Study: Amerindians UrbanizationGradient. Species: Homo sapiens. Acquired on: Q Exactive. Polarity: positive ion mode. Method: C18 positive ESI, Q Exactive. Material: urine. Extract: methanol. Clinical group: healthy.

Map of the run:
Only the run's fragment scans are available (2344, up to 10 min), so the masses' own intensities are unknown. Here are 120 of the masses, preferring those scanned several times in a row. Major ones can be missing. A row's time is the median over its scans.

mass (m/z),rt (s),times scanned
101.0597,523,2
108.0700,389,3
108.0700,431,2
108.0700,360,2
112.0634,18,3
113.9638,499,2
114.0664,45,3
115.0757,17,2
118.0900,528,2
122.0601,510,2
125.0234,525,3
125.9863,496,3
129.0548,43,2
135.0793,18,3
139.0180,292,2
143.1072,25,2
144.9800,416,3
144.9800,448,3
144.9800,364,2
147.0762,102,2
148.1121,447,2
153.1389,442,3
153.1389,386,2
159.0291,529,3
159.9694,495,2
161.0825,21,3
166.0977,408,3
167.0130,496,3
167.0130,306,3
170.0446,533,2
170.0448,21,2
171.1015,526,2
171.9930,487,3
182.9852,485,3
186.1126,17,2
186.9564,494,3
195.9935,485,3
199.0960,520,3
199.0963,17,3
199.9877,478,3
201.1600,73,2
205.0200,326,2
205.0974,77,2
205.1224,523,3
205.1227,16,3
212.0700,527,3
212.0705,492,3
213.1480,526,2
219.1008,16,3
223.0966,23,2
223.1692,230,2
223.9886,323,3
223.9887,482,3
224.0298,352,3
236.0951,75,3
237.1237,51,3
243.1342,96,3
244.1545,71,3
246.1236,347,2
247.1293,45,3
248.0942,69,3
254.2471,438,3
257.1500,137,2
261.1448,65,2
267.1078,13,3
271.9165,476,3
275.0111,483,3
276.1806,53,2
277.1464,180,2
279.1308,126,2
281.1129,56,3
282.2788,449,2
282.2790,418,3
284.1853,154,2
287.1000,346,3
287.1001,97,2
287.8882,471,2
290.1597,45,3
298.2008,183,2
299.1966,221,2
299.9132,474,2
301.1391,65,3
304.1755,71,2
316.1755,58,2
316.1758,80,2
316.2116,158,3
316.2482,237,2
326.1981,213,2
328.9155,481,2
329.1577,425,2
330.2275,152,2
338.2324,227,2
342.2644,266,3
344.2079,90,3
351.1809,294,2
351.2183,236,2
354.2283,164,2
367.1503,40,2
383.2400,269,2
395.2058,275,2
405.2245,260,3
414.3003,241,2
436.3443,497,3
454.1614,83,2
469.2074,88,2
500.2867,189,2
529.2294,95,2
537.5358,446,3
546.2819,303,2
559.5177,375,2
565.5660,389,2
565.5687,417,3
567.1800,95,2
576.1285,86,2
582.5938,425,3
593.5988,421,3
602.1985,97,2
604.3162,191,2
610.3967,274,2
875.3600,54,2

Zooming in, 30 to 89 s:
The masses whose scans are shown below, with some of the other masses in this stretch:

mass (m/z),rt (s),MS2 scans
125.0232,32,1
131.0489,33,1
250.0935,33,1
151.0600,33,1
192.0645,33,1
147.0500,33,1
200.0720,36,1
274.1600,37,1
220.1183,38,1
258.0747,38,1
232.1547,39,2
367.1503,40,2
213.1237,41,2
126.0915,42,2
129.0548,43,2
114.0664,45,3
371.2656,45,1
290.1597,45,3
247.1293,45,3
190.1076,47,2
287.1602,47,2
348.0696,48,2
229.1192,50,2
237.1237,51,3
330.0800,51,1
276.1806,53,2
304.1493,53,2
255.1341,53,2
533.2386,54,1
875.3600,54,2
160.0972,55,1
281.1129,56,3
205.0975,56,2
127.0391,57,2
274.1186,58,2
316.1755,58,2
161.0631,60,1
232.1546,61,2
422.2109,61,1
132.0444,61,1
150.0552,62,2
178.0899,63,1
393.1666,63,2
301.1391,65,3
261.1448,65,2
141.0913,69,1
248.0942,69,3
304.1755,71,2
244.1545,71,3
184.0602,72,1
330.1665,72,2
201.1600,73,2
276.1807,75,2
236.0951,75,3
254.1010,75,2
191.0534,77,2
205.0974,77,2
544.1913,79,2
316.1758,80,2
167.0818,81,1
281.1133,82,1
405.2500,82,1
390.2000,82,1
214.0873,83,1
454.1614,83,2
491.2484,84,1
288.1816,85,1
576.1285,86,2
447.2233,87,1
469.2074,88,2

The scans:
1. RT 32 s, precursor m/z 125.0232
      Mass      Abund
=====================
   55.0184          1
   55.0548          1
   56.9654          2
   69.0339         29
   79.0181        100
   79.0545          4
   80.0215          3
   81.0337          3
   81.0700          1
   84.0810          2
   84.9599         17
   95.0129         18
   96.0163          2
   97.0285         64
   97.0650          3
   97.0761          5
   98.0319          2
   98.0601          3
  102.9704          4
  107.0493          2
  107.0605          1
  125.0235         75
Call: Ion C6H5O3+, likely [M+H]+ of C6H4O3; structure open. Confidence 0.73.
Fragment ions:
- 125.0235 precursor
- 97.0285 C5H5O2+
- 95.0129 C5H3O2+
- 79.0181 C5H3O+
- 69.0339 C4H5O+
Candidates for C6H4O3 [M+H]+, with the chance of each:
- 2,5-Furandicarboxaldehyde, O=Cc1ccc(C=O)o1 (0.06)
- 6-oxopyran-3-carbaldehyde, O=Cc1ccc(=O)oc1 (0.04)
- 2-(5-oxofuran-2-ylidene)acetaldehyde, O=CC=C1C=CC(=O)O1 (0.04)
- 7,8-dioxabicyclo[4.2.0]octa-1,3,5-trien-2-ol, Oc1cccc2ooc12 (0.03)
- other (0.83)

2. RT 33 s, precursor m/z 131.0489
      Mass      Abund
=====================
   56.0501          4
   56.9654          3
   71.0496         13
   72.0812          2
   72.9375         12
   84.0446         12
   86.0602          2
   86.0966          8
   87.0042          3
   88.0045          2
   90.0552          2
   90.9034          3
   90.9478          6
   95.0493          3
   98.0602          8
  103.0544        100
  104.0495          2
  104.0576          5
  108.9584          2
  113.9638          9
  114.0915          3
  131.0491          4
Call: Best ion formula, uncertain: C9H7O+. Possibly formed in the source. Confidence 0.70.
Fragment ions:
- 131.0491 precursor
- 103.0544 C8H7+

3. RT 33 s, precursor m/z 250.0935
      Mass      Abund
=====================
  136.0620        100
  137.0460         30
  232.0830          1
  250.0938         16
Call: Ion C10H12N5O3+, likely [M+H]+ of C10H11N5O3; structure open. Confidence 0.86.
Fragment ions:
- 250.0938 precursor
- 137.0460 C5H5N4O+
- 136.0620 C5H6N5+
Candidates, with the chance of each:
- Adenosine, Nc1ncnc2c1ncn2C1OC(CO)C(O)C1O as [M+H-H2O]+ (0.11)
- Nc1ncnc2c1ncn2C1OC(CO)=CC1O as [M+H]+ (0.04)
- 2-(6-aminopurin-9-yl)-5-methyl-2,3-dihydrofuran-3,4-diol, CC1=C(O)C(O)C(n2cnc3c(N)ncnc32)O1 as [M+H]+ (0.04)
- other (0.81)

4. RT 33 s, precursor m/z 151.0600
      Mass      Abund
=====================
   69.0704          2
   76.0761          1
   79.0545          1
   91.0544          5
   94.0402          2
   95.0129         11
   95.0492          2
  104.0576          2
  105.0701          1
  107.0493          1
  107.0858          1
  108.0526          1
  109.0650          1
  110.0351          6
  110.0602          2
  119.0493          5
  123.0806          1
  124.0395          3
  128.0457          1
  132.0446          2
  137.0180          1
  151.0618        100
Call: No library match. Formula: undetermined. By mass alone: 110.0351 C4H4N3O+, 94.0402 C4H4N3+.

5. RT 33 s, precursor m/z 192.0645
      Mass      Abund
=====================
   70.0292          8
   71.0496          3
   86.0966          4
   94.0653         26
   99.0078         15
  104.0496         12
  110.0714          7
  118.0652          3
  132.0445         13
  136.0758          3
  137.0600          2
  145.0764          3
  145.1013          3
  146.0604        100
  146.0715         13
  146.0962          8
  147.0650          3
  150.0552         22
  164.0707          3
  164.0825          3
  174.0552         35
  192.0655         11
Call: Ion C10H10NO3+, likely [M+H]+ of C10H9NO3; structure open. Confidence 0.85.
Fragment ions:
- 192.0655 precursor
- 174.0552 C10H8NO2+
- 150.0552 C8H8NO2+
- 146.0604 C9H8NO+
- 132.0445 C8H6NO+
- 104.0496 C7H6N+
- 99.0078 C4H3O3+
- 94.0653 C6H8N+
- 70.0292 C3H4NO+

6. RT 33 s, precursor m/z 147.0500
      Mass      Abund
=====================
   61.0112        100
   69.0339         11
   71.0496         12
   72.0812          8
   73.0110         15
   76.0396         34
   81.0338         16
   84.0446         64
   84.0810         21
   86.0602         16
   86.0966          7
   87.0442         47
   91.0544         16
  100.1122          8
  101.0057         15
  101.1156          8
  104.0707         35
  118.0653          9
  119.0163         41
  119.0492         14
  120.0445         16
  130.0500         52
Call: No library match. Formula: undetermined. By mass alone: 76.0396 C2H6NO2+.

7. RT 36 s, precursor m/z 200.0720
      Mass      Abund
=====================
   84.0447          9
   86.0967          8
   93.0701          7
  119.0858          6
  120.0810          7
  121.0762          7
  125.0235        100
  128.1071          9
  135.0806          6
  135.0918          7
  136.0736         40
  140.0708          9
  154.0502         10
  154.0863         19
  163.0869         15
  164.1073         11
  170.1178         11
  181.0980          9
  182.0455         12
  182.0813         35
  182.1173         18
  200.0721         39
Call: Composition C7H15NNaO2S+; not identified further. Another ion of the same compound would help confirm this. Some main peaks are unassigned, so the spectrum may be mixed.

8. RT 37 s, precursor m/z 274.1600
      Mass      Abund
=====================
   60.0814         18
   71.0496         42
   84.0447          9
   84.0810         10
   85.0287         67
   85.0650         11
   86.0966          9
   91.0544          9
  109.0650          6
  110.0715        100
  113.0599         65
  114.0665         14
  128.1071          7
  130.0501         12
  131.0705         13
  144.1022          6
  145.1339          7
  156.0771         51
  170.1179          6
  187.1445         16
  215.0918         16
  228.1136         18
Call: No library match. Formula: undetermined. By mass alone: 170.1179 C9H16NO2+, 145.1339 C7H17N2O+, 144.1022 C7H14NO2+, 128.1071 C7H14NO+, 113.0599 C6H9O2+, 110.0715 C5H8N3+, 109.0650 C7H9O+, 91.0544 C7H7+, 86.0966 C5H12N+, 85.0650 C5H9O+, 85.0287 C4H5O2+, 84.0810 C5H10N+, 84.0447 C4H6NO+, 71.0496 C4H7O+, 60.0814 C3H10N+.

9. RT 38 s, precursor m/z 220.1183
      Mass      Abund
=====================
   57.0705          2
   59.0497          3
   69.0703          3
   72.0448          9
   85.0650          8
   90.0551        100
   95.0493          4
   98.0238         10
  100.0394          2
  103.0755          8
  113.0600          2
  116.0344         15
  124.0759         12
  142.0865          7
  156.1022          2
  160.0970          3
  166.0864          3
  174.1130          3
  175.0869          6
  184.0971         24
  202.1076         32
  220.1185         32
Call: pantothenic acid, C9H17NO5, [M+H]+, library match (level 2). SMILES CC(C)(CO)C(O)C(=O)NCCC(=O)O. Class: Organic oxygen compounds / Organooxygen compounds.
Fragment ions:
- 220.1185 precursor
- 202.1076 C9H16NO4+
- 184.0971 C9H14NO3+
- 174.1130 C8H16NO3+
- 166.0864 C9H12NO2+
- 160.0970 C7H14NO3+ (*CNC(=O)C(O)C(C)(C)CO)
- 156.1022 C8H14NO2+
- 142.0865 C7H12NO2+
- 124.0759 C7H10NO+
- 116.0344 C4H6NO3+ (*C(=O)NCCC(=O)O)
- 113.0600 C6H9O2+
- 103.0755 C5H11O2+ (*C(O)C(C)(C)CO)
- 100.0394 C4H6NO2+
- 98.0238 C4H4NO2+
- 95.0493 C6H7O+
- 90.0551 C3H8NO2+
- 85.0650 C5H9O+
- 72.0448 C3H6NO+
- 69.0703 C5H9+
- 59.0497 C3H7O+
- 57.0705 C4H9+

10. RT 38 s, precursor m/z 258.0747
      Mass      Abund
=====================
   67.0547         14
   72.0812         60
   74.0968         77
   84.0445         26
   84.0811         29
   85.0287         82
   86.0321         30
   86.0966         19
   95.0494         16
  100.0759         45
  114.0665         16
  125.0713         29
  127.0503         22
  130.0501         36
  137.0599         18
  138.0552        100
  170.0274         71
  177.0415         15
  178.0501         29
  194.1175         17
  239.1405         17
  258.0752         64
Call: Appears at about the same time as scan 9, and the two masses fit one molecule, C9H17NO5, as [M+H]+ there and [M+K]+ here. Going by this scan only: Best ion formula, uncertain: C12H13NNaO4+. Another ion of the same compound would help confirm this. Confidence 0.78.
Fragment ions:
- 258.0752 precursor
- 178.0501 C9H8NO3+
- 177.0415 C9H7NO3+•
- 138.0552 C7H8NO2+
- 137.0599 C8H9O2+
- 130.0501 C5H8NO3+
- 100.0759 C5H10NO+
- 95.0494 C6H7O+
- 85.0287 C4H5O2+
- 84.0811 C5H10N+
- 84.0445 C4H6NO+
- 72.0812 C4H10N+
- 67.0547 C5H7+

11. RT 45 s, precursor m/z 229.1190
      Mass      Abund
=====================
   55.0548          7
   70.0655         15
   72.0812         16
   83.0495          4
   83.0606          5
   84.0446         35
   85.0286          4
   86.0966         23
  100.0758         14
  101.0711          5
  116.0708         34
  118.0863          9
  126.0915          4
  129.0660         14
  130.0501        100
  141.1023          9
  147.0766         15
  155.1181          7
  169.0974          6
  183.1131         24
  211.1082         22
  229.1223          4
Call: Ion C10H17N2O4+, likely [M+H]+ of C10H16N2O4; structure open. A better scan would help confirm this. Confidence 0.70.
Fragment ions:
- 211.1082 C10H15N2O3+
- 183.1131 C9H15N2O2+
- 169.0974 C8H13N2O2+
- 155.1181 C8H15N2O+
- 147.0766 C5H11N2O3+
- 141.1023 C7H13N2O+
- 130.0501 C5H8NO3+
- 129.0660 C5H9N2O2+
- 118.0863 C5H12NO2+
- 116.0708 C5H10NO2+
- 101.0711 C4H9N2O+
- 100.0758 C5H10NO+
- 86.0966 C5H12N+
- 85.0286 C4H5O2+
- 84.0446 C4H6NO+
- 83.0606 C4H7N2+
- 83.0495 C5H7O+
- 72.0812 C4H10N+
- 70.0655 C4H8N+
- 55.0548 C4H7+

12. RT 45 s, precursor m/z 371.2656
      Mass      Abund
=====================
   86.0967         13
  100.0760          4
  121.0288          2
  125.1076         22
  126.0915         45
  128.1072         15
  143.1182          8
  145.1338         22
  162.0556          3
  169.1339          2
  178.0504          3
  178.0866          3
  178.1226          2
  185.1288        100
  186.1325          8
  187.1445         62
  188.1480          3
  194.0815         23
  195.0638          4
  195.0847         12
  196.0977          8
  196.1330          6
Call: Best ion formula, uncertain: C18H35N4O4+. Confidence 0.53.
Fragment ions:
- 196.1330 C11H18NO2+
- 196.0977 C10H14NO3+
- 194.0815 C10H12NO3+
- 187.1445 C9H19N2O2+
- 185.1288 C9H17N2O2+
- 145.1338 C7H17N2O+
- 143.1182 C7H15N2O+
- 128.1072 C7H14NO+
- 126.0915 C7H12NO+
- 125.1076 C7H13N2+
- 86.0967 C5H12N+

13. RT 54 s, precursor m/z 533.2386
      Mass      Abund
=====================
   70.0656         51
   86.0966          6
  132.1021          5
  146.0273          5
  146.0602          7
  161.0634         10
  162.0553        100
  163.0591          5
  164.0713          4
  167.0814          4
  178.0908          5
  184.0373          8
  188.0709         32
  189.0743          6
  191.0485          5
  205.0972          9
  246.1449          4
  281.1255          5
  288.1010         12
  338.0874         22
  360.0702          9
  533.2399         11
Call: Ion C21H37N6O8S+, likely [M+H]+ of C21H36N6O8S; structure open. A better scan would help confirm this. Confidence 0.87.
Fragment ions:
- 533.2399 precursor
- 338.0874 C15H16NO8+
- 281.1255 C12H17N4O4+
- 246.1449 C10H20N3O4+
- 205.0972 C11H13N2O2+
- 188.0709 C11H10NO2+
- 178.0908 C7H16NO2S+
- 164.0713 C9H10NO2+
- 162.0553 C9H8NO2+
- 161.0634 C7H13O2S+
- 146.0602 C9H8NO+
- 146.0273 C5H8NO2S+
- 132.1021 C6H14NO2+
- 86.0966 C5H12N+
- 70.0656 C4H8N+

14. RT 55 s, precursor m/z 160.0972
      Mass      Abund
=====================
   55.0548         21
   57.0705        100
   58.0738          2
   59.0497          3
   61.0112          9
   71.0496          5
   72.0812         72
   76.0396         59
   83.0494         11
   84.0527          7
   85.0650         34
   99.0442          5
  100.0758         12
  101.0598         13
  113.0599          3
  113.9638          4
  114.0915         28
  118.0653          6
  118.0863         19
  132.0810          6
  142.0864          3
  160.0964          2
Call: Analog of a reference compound (CCCCC(=O)NC(CCC)C(=O)O); mass difference -42.0470, -C3H6. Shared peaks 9, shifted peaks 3. Likely C7H13NO3, observed as [M+H]+. The formula is firmer than the structure.
Fragment ions:
- 160.0964 precursor
- 142.0864 C7H12NO2+
- 118.0863 C5H12NO2+
- 114.0915 C6H12NO+
- 99.0442 C5H7O2+
- 85.0650 C5H9O+
- 83.0494 C5H7O+
- 76.0396 C2H6NO2+
- 72.0812 C4H10N+
- 57.0705 C4H9+
- 55.0548 C4H7+

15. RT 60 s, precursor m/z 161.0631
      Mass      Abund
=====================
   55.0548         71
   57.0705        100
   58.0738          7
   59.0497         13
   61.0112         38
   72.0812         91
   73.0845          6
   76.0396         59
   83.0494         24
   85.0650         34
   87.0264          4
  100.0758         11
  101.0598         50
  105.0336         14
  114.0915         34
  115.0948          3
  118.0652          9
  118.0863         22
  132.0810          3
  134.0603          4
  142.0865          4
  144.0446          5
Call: Composition C7H13O2S+; not identified further. Another ion of the same compound would help confirm this. Confidence 0.98.
Fragment ions:
- 101.0598 C5H9O2+
- 85.0650 C5H9O+
- 83.0494 C5H7O+
- 61.0112 C2H5S+
- 59.0497 C3H7O+
- 57.0705 C4H9+
- 55.0548 C4H7+

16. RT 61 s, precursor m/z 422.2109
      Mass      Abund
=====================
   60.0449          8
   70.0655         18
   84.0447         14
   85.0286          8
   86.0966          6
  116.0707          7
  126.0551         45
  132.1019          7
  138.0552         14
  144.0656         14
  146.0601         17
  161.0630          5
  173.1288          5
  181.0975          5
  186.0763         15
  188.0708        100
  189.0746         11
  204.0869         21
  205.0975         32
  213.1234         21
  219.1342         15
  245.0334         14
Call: Ion C17H32N3O9+, likely [M+H]+ of C17H31N3O9; structure open. Confidence 0.95.
Fragment ions:
- 219.1342 C9H19N2O4+
- 213.1234 C10H17N2O3+
- 205.0975 C11H13N2O2+
- 204.0869 C8H14NO5+
- 188.0708 C11H10NO2+
- 186.0763 C8H12NO4+
- 181.0975 C9H13N2O2+
- 173.1288 C8H17N2O2+
- 146.0601 C9H8NO+
- 144.0656 C6H10NO3+
- 138.0552 C7H8NO2+
- 132.1019 C6H14NO2+
- 126.0551 C6H8NO2+
- 116.0707 C5H10NO2+
- 86.0966 C5H12N+
- 85.0286 C4H5O2+
- 84.0447 C4H6NO+
- 70.0655 C4H8N+
- 60.0449 C2H6NO+
Candidates for C17H31N3O9 [M+H]+, with the chance of each:
- CC(=O)NC1C(OCC(N)C(=O)NC(CC(C)C)C(=O)O)OC(CO)C(O)C1O (in silico) (0.06)
- CCC(C)C(NC(=O)C(N)COC1OC(CO)C(O)C(O)C1NC(C)=O)C(=O)O (in silico) (0.04)
- other (0.90)

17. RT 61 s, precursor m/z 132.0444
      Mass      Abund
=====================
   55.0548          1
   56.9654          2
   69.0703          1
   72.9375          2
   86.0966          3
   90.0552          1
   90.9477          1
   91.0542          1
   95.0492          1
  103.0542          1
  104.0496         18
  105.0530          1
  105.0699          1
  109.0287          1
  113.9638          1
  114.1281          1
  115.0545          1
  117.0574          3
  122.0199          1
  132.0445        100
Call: Composition C8H6NO+; not identified further. Another ion of the same compound would help confirm this. Confidence 0.98.
Fragment ions:
- 132.0445 precursor
- 104.0496 C7H6N+

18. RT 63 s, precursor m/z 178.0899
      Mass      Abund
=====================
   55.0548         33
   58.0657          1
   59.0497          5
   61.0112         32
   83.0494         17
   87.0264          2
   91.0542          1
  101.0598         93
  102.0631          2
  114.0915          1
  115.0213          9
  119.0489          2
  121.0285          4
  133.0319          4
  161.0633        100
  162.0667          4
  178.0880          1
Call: Composition C7H16NO2S+; not identified further. Confidence 1.00.
Fragment ions:
- 178.0880 precursor
- 161.0633 C7H13O2S+
- 133.0319 C5H9O2S+
- 115.0213 C5H7OS+
- 101.0598 C5H9O2+
- 83.0494 C5H7O+
- 61.0112 C2H5S+
- 59.0497 C3H7O+
- 55.0548 C4H7+

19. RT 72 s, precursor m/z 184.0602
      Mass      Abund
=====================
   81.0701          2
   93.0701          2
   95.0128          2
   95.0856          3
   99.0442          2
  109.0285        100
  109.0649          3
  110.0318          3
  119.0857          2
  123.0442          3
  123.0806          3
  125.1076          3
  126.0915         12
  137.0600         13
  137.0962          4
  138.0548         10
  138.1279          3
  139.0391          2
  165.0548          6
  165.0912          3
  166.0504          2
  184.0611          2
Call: Ion C8H10NO4+, likely [M+H]+ of C8H9NO4; structure open. Confidence 0.98. Likely class: Carboxylic acids and derivatives.
Fragment ions:
- 184.0611 precursor
- 138.0548 C7H8NO2+
- 109.0285 C6H5O2+

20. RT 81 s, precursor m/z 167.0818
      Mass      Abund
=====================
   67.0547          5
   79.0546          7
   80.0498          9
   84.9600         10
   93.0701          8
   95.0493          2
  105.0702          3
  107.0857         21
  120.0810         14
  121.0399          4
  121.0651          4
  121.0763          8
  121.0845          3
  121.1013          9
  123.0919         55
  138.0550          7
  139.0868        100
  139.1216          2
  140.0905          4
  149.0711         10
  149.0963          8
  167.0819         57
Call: Ion C8H11N2O2+, likely [M+H]+ of C8H10N2O2; structure open. Confidence 0.95.
Fragment ions:
- 167.0819 precursor
- 149.0711 C8H9N2O+
- 139.0868 C7H11N2O+
- 138.0550 C7H8NO2+
- 123.0919 C7H11N2+
- 121.0763 C7H9N2+
- 93.0701 C7H9+
- 80.0498 C5H6N+
- 79.0546 C6H7+
- 67.0547 C5H7+

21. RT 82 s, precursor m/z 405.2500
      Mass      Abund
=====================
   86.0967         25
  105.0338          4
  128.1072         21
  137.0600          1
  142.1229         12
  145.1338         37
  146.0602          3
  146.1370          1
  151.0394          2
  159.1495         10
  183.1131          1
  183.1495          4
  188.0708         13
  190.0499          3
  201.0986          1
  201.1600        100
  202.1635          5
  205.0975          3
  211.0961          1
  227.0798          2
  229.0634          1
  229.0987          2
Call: Best ion formula, uncertain: C21H33N4O4+. Another ion of the same compound would help confirm this. Confidence 0.63.
Fragment ions:
- 201.1600 C10H21N2O2+
- 188.0708 C11H10NO2+
- 159.1495 C8H19N2O+
- 145.1338 C7H17N2O+
- 142.1229 C8H16NO+
- 128.1072 C7H14NO+
- 86.0967 C5H12N+

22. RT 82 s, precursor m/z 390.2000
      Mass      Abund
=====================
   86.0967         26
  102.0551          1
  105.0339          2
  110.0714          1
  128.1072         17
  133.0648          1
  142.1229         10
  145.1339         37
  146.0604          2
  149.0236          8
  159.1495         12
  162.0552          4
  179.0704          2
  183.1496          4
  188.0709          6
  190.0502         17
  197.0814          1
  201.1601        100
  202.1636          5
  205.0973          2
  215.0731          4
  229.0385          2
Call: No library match. Formula: undetermined. By mass alone: 159.1495 C8H19N2O+, 145.1339 C7H17N2O+, 142.1229 C8H16NO+, 128.1072 C7H14NO+, 86.0967 C5H12N+.

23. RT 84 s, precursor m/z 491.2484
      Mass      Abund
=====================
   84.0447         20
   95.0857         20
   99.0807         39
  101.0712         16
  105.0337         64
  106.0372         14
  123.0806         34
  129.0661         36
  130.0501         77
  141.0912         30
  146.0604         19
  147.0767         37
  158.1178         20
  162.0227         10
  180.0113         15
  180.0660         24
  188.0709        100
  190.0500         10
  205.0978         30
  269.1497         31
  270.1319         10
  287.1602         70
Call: Ion C24H35N4O7+, likely [M+H]+ of C24H34N4O7; structure open. Confidence 0.78. Likely class: Carboxylic acids and derivatives.
Fragment ions:
- 287.1602 C13H23N2O5+
- 269.1497 C13H21N2O4+
- 205.0978 C11H13N2O2+
- 190.0500 C10H8NO3+
- 188.0709 C11H10NO2+
- 180.0660 C9H10NO3+
- 158.1178 C8H16NO2+
- 147.0767 C5H11N2O3+
- 146.0604 C9H8NO+
- 141.0912 C8H13O2+
- 130.0501 C5H8NO3+
- 129.0661 C5H9N2O2+
- 123.0806 C8H11O+
- 105.0337 C7H5O+
- 101.0712 C4H9N2O+
- 99.0807 C6H11O+
- 95.0857 C7H11+
- 84.0447 C4H6NO+

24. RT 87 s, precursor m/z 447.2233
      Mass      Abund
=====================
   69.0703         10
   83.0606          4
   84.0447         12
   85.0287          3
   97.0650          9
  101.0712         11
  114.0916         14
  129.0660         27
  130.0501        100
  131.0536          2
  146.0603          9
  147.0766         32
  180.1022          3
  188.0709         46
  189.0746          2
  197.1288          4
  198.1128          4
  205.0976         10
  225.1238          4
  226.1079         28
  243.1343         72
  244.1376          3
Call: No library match. Candidate ion formulas, none certain: C22H31N4O6+, score 0.26. By mass alone: 147.0766 C5H11N2O3+, 130.0501 C5H8NO3+, 129.0660 C5H9N2O2+, 114.0916 C6H12NO+, 101.0712 C4H9N2O+, 97.0650 C6H9O+, 84.0447 C4H6NO+, 69.0703 C5H9+.

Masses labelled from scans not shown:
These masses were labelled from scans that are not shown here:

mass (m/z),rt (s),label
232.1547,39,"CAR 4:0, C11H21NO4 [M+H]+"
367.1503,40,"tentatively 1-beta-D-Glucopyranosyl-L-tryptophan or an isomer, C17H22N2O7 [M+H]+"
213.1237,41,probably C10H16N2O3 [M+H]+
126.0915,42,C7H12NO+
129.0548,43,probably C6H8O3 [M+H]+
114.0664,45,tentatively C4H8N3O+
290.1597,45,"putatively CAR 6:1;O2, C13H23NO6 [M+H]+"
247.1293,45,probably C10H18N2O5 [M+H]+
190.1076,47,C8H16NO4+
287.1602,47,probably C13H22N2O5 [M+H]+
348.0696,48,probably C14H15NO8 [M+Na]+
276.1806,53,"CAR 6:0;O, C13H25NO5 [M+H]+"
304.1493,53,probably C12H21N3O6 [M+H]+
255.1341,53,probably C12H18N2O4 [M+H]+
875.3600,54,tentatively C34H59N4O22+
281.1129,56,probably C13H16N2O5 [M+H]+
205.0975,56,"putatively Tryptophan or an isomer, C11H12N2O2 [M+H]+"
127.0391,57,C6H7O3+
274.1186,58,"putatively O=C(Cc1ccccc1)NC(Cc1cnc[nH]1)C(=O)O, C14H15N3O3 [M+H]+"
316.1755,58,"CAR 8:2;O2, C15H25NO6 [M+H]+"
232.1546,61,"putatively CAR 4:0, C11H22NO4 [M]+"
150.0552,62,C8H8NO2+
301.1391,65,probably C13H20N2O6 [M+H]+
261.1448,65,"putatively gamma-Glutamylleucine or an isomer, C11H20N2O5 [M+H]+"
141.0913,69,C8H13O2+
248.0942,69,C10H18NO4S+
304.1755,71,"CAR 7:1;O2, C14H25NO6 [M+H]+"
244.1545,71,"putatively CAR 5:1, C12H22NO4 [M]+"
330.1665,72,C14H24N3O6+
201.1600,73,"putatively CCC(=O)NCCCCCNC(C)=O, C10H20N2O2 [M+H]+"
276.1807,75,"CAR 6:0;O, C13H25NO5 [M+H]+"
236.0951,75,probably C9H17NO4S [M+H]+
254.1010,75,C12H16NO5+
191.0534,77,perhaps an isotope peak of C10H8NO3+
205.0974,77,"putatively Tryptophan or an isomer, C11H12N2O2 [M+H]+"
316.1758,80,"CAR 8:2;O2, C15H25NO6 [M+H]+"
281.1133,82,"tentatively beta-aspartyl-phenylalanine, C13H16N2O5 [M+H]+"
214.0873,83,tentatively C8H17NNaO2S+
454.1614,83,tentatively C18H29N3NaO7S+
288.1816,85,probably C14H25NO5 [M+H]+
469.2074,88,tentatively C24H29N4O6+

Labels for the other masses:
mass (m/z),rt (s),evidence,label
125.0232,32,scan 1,probably C6H4O3 [M+H]+
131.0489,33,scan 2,tentatively C9H7O+
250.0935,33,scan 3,probably C10H11N5O3 [M+H]+
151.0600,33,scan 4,not assigned
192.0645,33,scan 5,probably C10H9NO3 [M+H]+
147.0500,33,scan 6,not assigned
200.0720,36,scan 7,probably C7H15NNaO2S+ (the spectrum may be mixed)
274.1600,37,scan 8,not assigned
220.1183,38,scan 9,"putatively pantothenic acid, C9H17NO5 [M+H]+"
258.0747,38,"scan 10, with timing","tentatively C12H13NNaO4+, though it may just be [M+K]+ of the molecule that gives 220.1183 (putatively pantothenic acid)"
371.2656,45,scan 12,tentatively C18H35N4O4+
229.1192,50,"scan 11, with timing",probably [M+H-H2O]+ of the molecule that gives 247.1293 (C10H18N2O5)
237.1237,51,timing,probably [M+H-H2O]+ of the molecule that gives 255.1341 (C12H18N2O4)
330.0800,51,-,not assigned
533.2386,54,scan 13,probably C21H36N6O8S [M+H]+
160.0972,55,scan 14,probably C7H13NO3 [M+H]+
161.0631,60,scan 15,probably C7H13O2S+
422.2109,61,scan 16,probably C17H31N3O9 [M+H]+
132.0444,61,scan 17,probably C8H6NO+
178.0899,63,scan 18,C7H16NO2S+
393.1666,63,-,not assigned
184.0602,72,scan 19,probably C8H9NO4 [M+H]+
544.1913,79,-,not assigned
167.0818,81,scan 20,probably C8H10N2O2 [M+H]+
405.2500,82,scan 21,tentatively C21H33N4O4+
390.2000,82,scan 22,not assigned
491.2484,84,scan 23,probably C24H34N4O7 [M+H]+
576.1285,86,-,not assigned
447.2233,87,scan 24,not assigned

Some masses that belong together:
- At 45 s, 2 masses probably come from one molecule, C10H18N2O5: 247.1293 [M+H]+ and 229.1192 [M+H-H2O]+.
- At 53 s, 2 masses probably come from one molecule, C12H18N2O4: 255.1341 [M+H]+ and 237.1237 [M+H-H2O]+.